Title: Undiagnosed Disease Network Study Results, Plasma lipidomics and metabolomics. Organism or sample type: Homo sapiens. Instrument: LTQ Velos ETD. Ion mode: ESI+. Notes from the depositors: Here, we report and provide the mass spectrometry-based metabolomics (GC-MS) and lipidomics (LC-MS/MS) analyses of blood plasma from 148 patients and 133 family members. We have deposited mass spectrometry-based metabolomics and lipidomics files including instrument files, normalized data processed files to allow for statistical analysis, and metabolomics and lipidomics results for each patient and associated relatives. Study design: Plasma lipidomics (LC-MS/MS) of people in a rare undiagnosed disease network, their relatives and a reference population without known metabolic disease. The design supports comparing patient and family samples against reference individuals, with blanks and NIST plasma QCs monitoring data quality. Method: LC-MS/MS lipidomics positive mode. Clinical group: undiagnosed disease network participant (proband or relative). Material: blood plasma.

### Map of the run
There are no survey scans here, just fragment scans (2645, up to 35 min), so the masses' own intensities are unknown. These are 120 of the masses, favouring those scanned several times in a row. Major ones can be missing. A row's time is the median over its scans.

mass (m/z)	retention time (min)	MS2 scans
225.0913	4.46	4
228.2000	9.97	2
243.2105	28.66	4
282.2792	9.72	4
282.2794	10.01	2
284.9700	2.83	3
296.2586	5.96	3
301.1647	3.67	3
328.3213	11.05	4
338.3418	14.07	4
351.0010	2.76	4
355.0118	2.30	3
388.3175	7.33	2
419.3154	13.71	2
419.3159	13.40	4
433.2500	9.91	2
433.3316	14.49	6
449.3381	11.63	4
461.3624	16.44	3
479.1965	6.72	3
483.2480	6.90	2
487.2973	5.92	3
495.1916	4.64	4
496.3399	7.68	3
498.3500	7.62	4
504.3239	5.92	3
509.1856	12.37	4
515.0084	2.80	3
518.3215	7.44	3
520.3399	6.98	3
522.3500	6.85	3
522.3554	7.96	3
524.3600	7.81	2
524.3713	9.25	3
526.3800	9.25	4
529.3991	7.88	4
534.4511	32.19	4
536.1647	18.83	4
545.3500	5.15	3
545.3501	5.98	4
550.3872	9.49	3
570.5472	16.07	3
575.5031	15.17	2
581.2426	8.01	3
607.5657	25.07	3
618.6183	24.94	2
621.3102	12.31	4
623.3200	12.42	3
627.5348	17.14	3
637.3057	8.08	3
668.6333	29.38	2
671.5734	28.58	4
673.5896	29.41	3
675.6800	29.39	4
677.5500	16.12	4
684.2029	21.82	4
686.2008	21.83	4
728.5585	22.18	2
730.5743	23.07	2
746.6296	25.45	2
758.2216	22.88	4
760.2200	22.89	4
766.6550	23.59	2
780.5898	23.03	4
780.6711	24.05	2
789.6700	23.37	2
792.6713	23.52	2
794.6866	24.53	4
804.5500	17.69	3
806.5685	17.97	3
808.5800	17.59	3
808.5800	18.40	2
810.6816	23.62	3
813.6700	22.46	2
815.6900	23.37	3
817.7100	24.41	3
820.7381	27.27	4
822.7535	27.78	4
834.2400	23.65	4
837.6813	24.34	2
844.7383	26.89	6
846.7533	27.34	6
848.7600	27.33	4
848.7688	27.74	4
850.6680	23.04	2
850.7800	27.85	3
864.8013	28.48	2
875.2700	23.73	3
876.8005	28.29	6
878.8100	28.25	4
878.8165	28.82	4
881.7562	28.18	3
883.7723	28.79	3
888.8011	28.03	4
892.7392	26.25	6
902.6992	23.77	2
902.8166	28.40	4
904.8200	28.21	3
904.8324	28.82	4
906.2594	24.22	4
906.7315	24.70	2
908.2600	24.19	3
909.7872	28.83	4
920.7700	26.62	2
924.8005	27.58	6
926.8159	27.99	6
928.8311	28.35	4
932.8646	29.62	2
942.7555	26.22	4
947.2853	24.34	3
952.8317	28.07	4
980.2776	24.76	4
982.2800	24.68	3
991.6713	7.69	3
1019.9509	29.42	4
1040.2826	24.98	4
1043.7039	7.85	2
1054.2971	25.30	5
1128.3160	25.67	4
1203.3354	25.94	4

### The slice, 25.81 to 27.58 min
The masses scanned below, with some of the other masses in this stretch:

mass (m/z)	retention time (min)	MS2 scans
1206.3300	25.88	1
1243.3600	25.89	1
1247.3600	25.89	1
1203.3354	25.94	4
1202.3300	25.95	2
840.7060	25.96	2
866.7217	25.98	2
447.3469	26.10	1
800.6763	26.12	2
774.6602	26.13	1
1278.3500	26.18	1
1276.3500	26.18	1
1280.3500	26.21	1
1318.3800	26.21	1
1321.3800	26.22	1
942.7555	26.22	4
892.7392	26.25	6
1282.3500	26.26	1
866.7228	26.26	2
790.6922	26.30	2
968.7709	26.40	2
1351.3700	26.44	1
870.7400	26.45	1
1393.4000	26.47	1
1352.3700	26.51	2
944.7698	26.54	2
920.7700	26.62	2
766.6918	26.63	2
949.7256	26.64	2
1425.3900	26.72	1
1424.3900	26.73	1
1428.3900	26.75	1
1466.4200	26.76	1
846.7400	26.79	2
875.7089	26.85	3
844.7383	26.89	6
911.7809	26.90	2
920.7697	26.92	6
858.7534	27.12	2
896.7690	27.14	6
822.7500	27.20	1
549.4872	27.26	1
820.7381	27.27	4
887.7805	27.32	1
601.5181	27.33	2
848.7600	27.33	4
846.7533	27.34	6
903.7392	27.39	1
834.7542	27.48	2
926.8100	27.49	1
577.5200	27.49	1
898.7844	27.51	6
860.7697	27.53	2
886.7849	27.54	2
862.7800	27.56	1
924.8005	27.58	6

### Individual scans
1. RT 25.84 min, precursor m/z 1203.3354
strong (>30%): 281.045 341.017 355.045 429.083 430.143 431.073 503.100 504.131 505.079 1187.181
Likely siloxane background ion. This scan alone may not settle the call.

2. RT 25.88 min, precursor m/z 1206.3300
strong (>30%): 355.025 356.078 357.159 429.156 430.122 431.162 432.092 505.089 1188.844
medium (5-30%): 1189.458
Likely siloxane background ion. This scan alone may not settle the call.

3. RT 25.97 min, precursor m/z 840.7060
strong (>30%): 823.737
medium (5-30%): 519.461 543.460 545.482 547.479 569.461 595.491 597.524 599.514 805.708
Tentative composition C53H94NO6+.

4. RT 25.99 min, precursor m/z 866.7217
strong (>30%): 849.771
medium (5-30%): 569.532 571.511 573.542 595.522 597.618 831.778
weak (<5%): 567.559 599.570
Composition C55H96NO6+; not identified further. This scan alone may not settle the call. Some main peaks are unassigned, so the spectrum may be mixed.

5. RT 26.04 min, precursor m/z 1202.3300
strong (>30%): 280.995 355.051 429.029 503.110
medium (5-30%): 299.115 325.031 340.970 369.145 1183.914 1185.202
Likely siloxane background ion. This scan alone may not settle the call.

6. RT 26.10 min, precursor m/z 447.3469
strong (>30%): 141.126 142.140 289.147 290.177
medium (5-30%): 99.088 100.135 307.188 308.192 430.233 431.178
Tentative composition C28H47O4+. This scan alone may not settle the call. Some main peaks are unassigned, so the spectrum may be mixed.

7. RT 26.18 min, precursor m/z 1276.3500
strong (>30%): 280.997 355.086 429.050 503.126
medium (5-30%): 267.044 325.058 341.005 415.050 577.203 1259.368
Likely siloxane background ion. This scan alone may not settle the call.

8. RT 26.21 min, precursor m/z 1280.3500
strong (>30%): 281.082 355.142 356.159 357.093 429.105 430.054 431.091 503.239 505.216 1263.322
Likely siloxane background ion. This scan alone may not settle the call.

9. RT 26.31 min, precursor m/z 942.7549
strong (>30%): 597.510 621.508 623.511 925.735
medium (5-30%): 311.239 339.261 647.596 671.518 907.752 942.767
Tentative composition C61H100NO6+.
Peaks: 647.596 C42H79O4+; 623.511 C37H69NO6+•; 621.508 C38H69O6+; 597.510 C36H69O6+

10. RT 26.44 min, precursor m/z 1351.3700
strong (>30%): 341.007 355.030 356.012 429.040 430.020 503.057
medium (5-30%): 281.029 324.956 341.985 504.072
Likely siloxane background ion. This scan alone may not settle the call.

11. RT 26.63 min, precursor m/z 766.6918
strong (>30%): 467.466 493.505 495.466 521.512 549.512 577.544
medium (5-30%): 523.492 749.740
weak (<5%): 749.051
Composition C47H92NO6+; not identified further. This scan alone may not settle the call.

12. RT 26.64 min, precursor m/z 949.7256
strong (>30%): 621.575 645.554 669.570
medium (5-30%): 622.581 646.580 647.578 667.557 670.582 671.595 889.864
Composition C61H98NaO6+; not identified further. This scan alone may not settle the call.

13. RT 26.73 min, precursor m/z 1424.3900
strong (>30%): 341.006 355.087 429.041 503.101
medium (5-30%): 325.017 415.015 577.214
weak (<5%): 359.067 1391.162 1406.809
Likely siloxane background ion. This scan alone may not settle the call.

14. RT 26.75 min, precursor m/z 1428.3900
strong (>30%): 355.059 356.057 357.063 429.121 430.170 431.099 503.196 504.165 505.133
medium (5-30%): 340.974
Likely siloxane background ion. This scan alone may not settle the call.

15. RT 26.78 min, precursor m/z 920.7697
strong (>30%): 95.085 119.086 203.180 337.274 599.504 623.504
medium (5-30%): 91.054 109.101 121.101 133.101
[M+NH4]+ of TG 56:8, C59H98O6 (rule-based lipid annotation).
Peaks: 623.504 C41H67O4+; 599.504 C39H67O4+; 337.274 C21H37O3+; 203.180 C15H23+; 133.101 C10H13+; 121.101 C9H13+; 119.086 C9H11+; 109.101 C8H13+; 95.085 C7H11+; 91.054 C7H7+

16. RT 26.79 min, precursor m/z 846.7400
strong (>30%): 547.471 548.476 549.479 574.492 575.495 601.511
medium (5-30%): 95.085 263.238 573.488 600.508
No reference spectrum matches. Formula: undetermined. Low-mass fragments fit 95.085 C7H11+.

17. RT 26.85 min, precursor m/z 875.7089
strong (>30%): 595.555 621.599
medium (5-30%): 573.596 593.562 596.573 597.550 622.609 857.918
Composition C55H96NaO6+; not identified further. This scan alone may not settle the call.

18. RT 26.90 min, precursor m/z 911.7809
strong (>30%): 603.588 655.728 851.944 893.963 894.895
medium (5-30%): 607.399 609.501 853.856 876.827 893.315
Tentative composition C57H103N2O6+. Another ion of the same compound would help confirm this.

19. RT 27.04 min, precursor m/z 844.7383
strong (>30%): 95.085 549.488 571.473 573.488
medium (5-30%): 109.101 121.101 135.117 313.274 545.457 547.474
triacylglycerol; TG 50:4; C53H94O6; [M+NH4]+. Only the total of carbons and double bonds is known.
Peaks: 573.488 C37H65O4+; 571.473 C37H63O4+; 549.488 C35H65O4+; 547.474 C35H63O4+; 545.457 C35H61O4+; 313.274 C19H37O3+; 135.117 C10H15+; 121.101 C9H13+; 109.101 C8H13+; 95.085 C7H11+

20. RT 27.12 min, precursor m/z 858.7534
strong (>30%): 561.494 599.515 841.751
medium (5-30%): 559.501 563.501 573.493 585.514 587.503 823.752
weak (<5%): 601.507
Composition C54H100NO6+; not identified further. Class: Glycerolipids.
Peaks: 841.751 C54H99NO5+•; 587.503 C38H67O4+; 563.501 C36H67O4+

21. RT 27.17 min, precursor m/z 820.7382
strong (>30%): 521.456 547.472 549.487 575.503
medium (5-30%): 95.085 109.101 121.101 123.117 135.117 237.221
Level 3: TG 48:2 | C51H94O6 | [M+NH4]+. Only the total of carbons and double bonds is known.
Peaks: 575.503 C37H67O4+; 549.487 C35H65O4+; 547.472 C35H63O4+; 521.456 C33H61O4+; 237.221 C16H29O+; 135.117 C10H15+; 123.117 C9H15+; 121.101 C9H13+; 109.101 C8H13+; 95.085 C7H11+

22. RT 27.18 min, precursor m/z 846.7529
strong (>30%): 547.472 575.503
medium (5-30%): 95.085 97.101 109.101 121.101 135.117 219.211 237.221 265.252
Lipid: TG 50:3 (C53H96O6, [M+NH4]+).
Peaks: 575.503 C37H67O4+; 547.472 C35H63O4+; 265.252 C18H33O+; 237.221 C16H29O+; 219.211 C16H27+; 135.117 C10H15+; 121.101 C9H13+; 109.101 C8H13+; 97.101 C7H13+; 95.085 C7H11+

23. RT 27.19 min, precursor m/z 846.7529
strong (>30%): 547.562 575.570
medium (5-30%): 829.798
Tentative composition C53H100NO6+. This scan alone may not settle the call. Some main peaks are unassigned, so the spectrum may be mixed.

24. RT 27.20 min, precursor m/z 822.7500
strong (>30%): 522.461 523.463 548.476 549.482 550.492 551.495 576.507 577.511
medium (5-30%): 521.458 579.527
Tentative composition C51H100NO6+. This scan alone may not settle the call.

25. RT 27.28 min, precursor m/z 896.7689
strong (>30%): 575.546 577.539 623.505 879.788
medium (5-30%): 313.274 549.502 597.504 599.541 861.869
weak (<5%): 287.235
Tentative composition C57H102NO6+.

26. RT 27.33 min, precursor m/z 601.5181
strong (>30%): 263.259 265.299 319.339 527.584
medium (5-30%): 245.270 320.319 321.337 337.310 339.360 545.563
Tentative composition C39H69O4+. This scan alone may not settle the call.

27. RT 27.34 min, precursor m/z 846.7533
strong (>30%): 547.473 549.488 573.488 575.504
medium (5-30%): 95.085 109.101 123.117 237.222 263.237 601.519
Lipid: TG 50:3 (C53H96O6, [M+NH4]+). Sum composition; the individual chains are not resolved.
Peaks: 601.519 C39H69O4+; 575.504 C37H67O4+; 573.488 C37H65O4+; 549.488 C35H65O4+; 547.473 C35H63O4+; 263.237 C18H31O+; 237.222 C16H29O+; 123.117 C9H15+; 109.101 C8H13+; 95.085 C7H11+

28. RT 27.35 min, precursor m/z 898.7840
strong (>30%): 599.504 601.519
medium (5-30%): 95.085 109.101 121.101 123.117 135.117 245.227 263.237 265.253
Level 3: TG 54:5 | C57H100O6 | [M+NH4]+. Sum composition; the individual chains are not resolved.
Peaks: 601.519 C39H69O4+; 599.504 C39H67O4+; 265.253 C18H33O+; 263.237 C18H31O+; 245.227 C18H29+; 135.117 C10H15+; 123.117 C9H15+; 121.101 C9H13+; 109.101 C8H13+; 95.085 C7H11+

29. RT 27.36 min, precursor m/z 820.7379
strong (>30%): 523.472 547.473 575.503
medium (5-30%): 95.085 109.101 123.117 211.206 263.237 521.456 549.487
[M+NH4]+ of TG 48:2, C51H94O6 (rule-based lipid annotation). Sum composition; the individual chains are not resolved.
Peaks: 575.503 C37H67O4+; 549.487 C35H65O4+; 547.473 C35H63O4+; 523.472 C33H63O4+; 521.456 C33H61O4+; 263.237 C18H31O+; 211.206 C14H27O+; 123.117 C9H15+; 109.101 C8H13+; 95.085 C7H11+

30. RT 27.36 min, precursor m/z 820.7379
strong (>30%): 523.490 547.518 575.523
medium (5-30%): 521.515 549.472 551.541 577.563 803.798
Composition C51H98NO6+; not identified further. This scan alone may not settle the call.

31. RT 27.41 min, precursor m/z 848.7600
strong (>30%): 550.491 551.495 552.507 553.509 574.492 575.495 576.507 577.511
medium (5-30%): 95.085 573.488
Composition C53H100NO6+; not identified further. The selected precursor is its M+2 isotope peak.

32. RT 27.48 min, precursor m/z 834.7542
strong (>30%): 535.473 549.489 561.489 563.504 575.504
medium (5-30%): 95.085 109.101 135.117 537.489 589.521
triacylglycerol; TG 49:2; C52H96O6; [M+NH4]+. Sum composition; the individual chains are not resolved.
Peaks: 589.521 C38H69O4+; 575.504 C37H67O4+; 563.504 C36H67O4+; 561.489 C36H65O4+; 549.489 C35H65O4+; 537.489 C34H65O4+; 535.473 C34H63O4+; 135.117 C10H15+; 109.101 C8H13+; 95.085 C7H11+

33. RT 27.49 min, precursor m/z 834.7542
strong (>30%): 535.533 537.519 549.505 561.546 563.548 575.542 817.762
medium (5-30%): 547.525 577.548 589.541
Tentative composition C52H100NO6+.
Peaks: 589.541 C35H73O6+; 575.542 C38H71O3+

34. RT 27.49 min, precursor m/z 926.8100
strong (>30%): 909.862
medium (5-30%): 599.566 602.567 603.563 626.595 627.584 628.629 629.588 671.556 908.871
Tentative composition C59H106NO6+. The selected precursor is its M+2 isotope peak.

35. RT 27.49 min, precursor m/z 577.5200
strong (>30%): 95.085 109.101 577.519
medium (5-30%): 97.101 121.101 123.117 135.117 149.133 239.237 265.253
Composition C37H69O4+; not identified further. Class: Glycerolipids.
Peaks: 577.519 C37H69O4+ (precursor); 265.253 C18H33O+; 239.237 C16H31O+; 149.133 C11H17+; 135.117 C10H15+; 123.117 C9H15+; 121.101 C9H13+; 109.101 C8H13+; 97.101 C7H13+; 95.085 C7H11+

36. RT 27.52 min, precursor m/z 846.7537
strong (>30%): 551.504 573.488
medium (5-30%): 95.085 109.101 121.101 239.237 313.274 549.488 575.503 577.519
[M+NH4]+ of TG 50:3, C53H96O6 (rule-based lipid annotation). Only the total of carbons and double bonds is known.
Peaks: 577.519 C37H69O4+; 575.503 C37H67O4+; 573.488 C37H65O4+; 551.504 C35H67O4+; 549.488 C35H65O4+; 313.274 C19H37O3+; 239.237 C16H31O+; 121.101 C9H13+; 109.101 C8H13+; 95.085 C7H11+

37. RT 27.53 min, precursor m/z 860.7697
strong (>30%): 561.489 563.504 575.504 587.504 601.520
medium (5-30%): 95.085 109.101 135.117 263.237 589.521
triacylglycerol; TG 51:3; C54H98O6; [M+NH4]+.
Peaks: 601.520 C39H69O4+; 589.521 C38H69O4+; 587.504 C38H67O4+; 575.504 C37H67O4+; 563.504 C36H67O4+; 561.489 C36H65O4+; 263.237 C18H31O+; 135.117 C10H15+; 109.101 C8H13+; 95.085 C7H11+

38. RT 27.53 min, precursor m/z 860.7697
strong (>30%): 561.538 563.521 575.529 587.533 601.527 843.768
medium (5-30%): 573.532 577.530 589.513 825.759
Composition C54H102NO6+; not identified further.

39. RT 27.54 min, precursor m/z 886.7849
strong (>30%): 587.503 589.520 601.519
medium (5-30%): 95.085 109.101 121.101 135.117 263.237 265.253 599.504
triacylglycerol; TG 53:4; C56H100O6; [M+NH4]+. Sum composition; the individual chains are not resolved.
Peaks: 601.519 C39H69O4+; 599.504 C39H67O4+; 589.520 C38H69O4+; 587.503 C38H67O4+; 265.253 C18H33O+; 263.237 C18H31O+; 135.117 C10H15+; 121.101 C9H13+; 109.101 C8H13+; 95.085 C7H11+

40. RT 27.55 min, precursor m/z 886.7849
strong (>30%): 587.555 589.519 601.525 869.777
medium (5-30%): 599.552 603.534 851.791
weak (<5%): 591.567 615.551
Composition C56H104NO6+; not identified further.

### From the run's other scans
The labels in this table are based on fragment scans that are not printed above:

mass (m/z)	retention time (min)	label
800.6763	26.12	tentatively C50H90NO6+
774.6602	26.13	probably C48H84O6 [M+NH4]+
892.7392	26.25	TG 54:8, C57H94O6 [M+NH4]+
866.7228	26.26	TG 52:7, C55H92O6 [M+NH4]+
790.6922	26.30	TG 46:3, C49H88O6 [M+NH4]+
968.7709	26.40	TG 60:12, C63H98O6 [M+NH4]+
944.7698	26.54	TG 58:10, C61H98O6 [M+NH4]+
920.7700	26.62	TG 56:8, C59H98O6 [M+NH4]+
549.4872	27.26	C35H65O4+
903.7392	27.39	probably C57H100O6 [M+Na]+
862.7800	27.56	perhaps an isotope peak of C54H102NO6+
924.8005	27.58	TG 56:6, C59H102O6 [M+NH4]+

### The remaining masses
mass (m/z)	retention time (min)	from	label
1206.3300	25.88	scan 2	probably a siloxane background ion
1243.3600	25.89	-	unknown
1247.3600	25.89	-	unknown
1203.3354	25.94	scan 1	probably a siloxane background ion
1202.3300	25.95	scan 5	probably a siloxane background ion
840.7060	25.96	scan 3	tentatively C53H94NO6+
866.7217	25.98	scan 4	probably C55H96NO6+ (the spectrum may be mixed)
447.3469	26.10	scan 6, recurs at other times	tentatively C28H47O4+ (the spectrum may be mixed) (perhaps background, or a peak's tail)
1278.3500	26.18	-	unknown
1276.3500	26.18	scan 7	probably a siloxane background ion
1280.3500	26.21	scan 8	probably a siloxane background ion
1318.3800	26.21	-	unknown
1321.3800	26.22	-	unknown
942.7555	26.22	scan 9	tentatively C61H100NO6+
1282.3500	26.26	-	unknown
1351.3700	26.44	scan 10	probably a siloxane background ion
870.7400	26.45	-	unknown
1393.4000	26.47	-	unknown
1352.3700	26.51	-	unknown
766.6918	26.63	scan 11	probably C47H92NO6+
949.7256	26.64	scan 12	probably C61H98NaO6+
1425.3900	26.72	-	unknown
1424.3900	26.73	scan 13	probably a siloxane background ion
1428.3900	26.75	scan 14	probably a siloxane background ion
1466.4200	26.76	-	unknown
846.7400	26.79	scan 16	unknown
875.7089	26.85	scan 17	probably C55H96NaO6+
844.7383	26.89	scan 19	TG 50:4, C53H94O6 [M+NH4]+
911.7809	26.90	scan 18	tentatively C57H103N2O6+
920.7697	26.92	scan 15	TG 56:8, C59H98O6 [M+NH4]+
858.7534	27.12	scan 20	C54H100NO6+
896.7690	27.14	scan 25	tentatively C57H102NO6+
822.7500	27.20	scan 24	tentatively C51H100NO6+
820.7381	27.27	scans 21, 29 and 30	TG 48:2, C51H94O6 [M+NH4]+
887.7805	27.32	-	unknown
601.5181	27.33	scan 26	tentatively C39H69O4+
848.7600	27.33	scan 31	perhaps an isotope peak of C53H100NO6+
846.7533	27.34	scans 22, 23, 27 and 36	TG 50:3, C53H96O6 [M+NH4]+
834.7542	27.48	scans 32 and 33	TG 49:2, C52H96O6 [M+NH4]+
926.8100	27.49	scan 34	perhaps an isotope peak of C59H106NO6+
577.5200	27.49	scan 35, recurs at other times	C37H69O4+ (perhaps background, or a peak's tail)
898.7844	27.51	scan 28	TG 54:5, C57H100O6 [M+NH4]+
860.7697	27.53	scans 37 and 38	TG 51:3, C54H98O6 [M+NH4]+
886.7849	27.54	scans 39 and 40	TG 53:4, C56H100O6 [M+NH4]+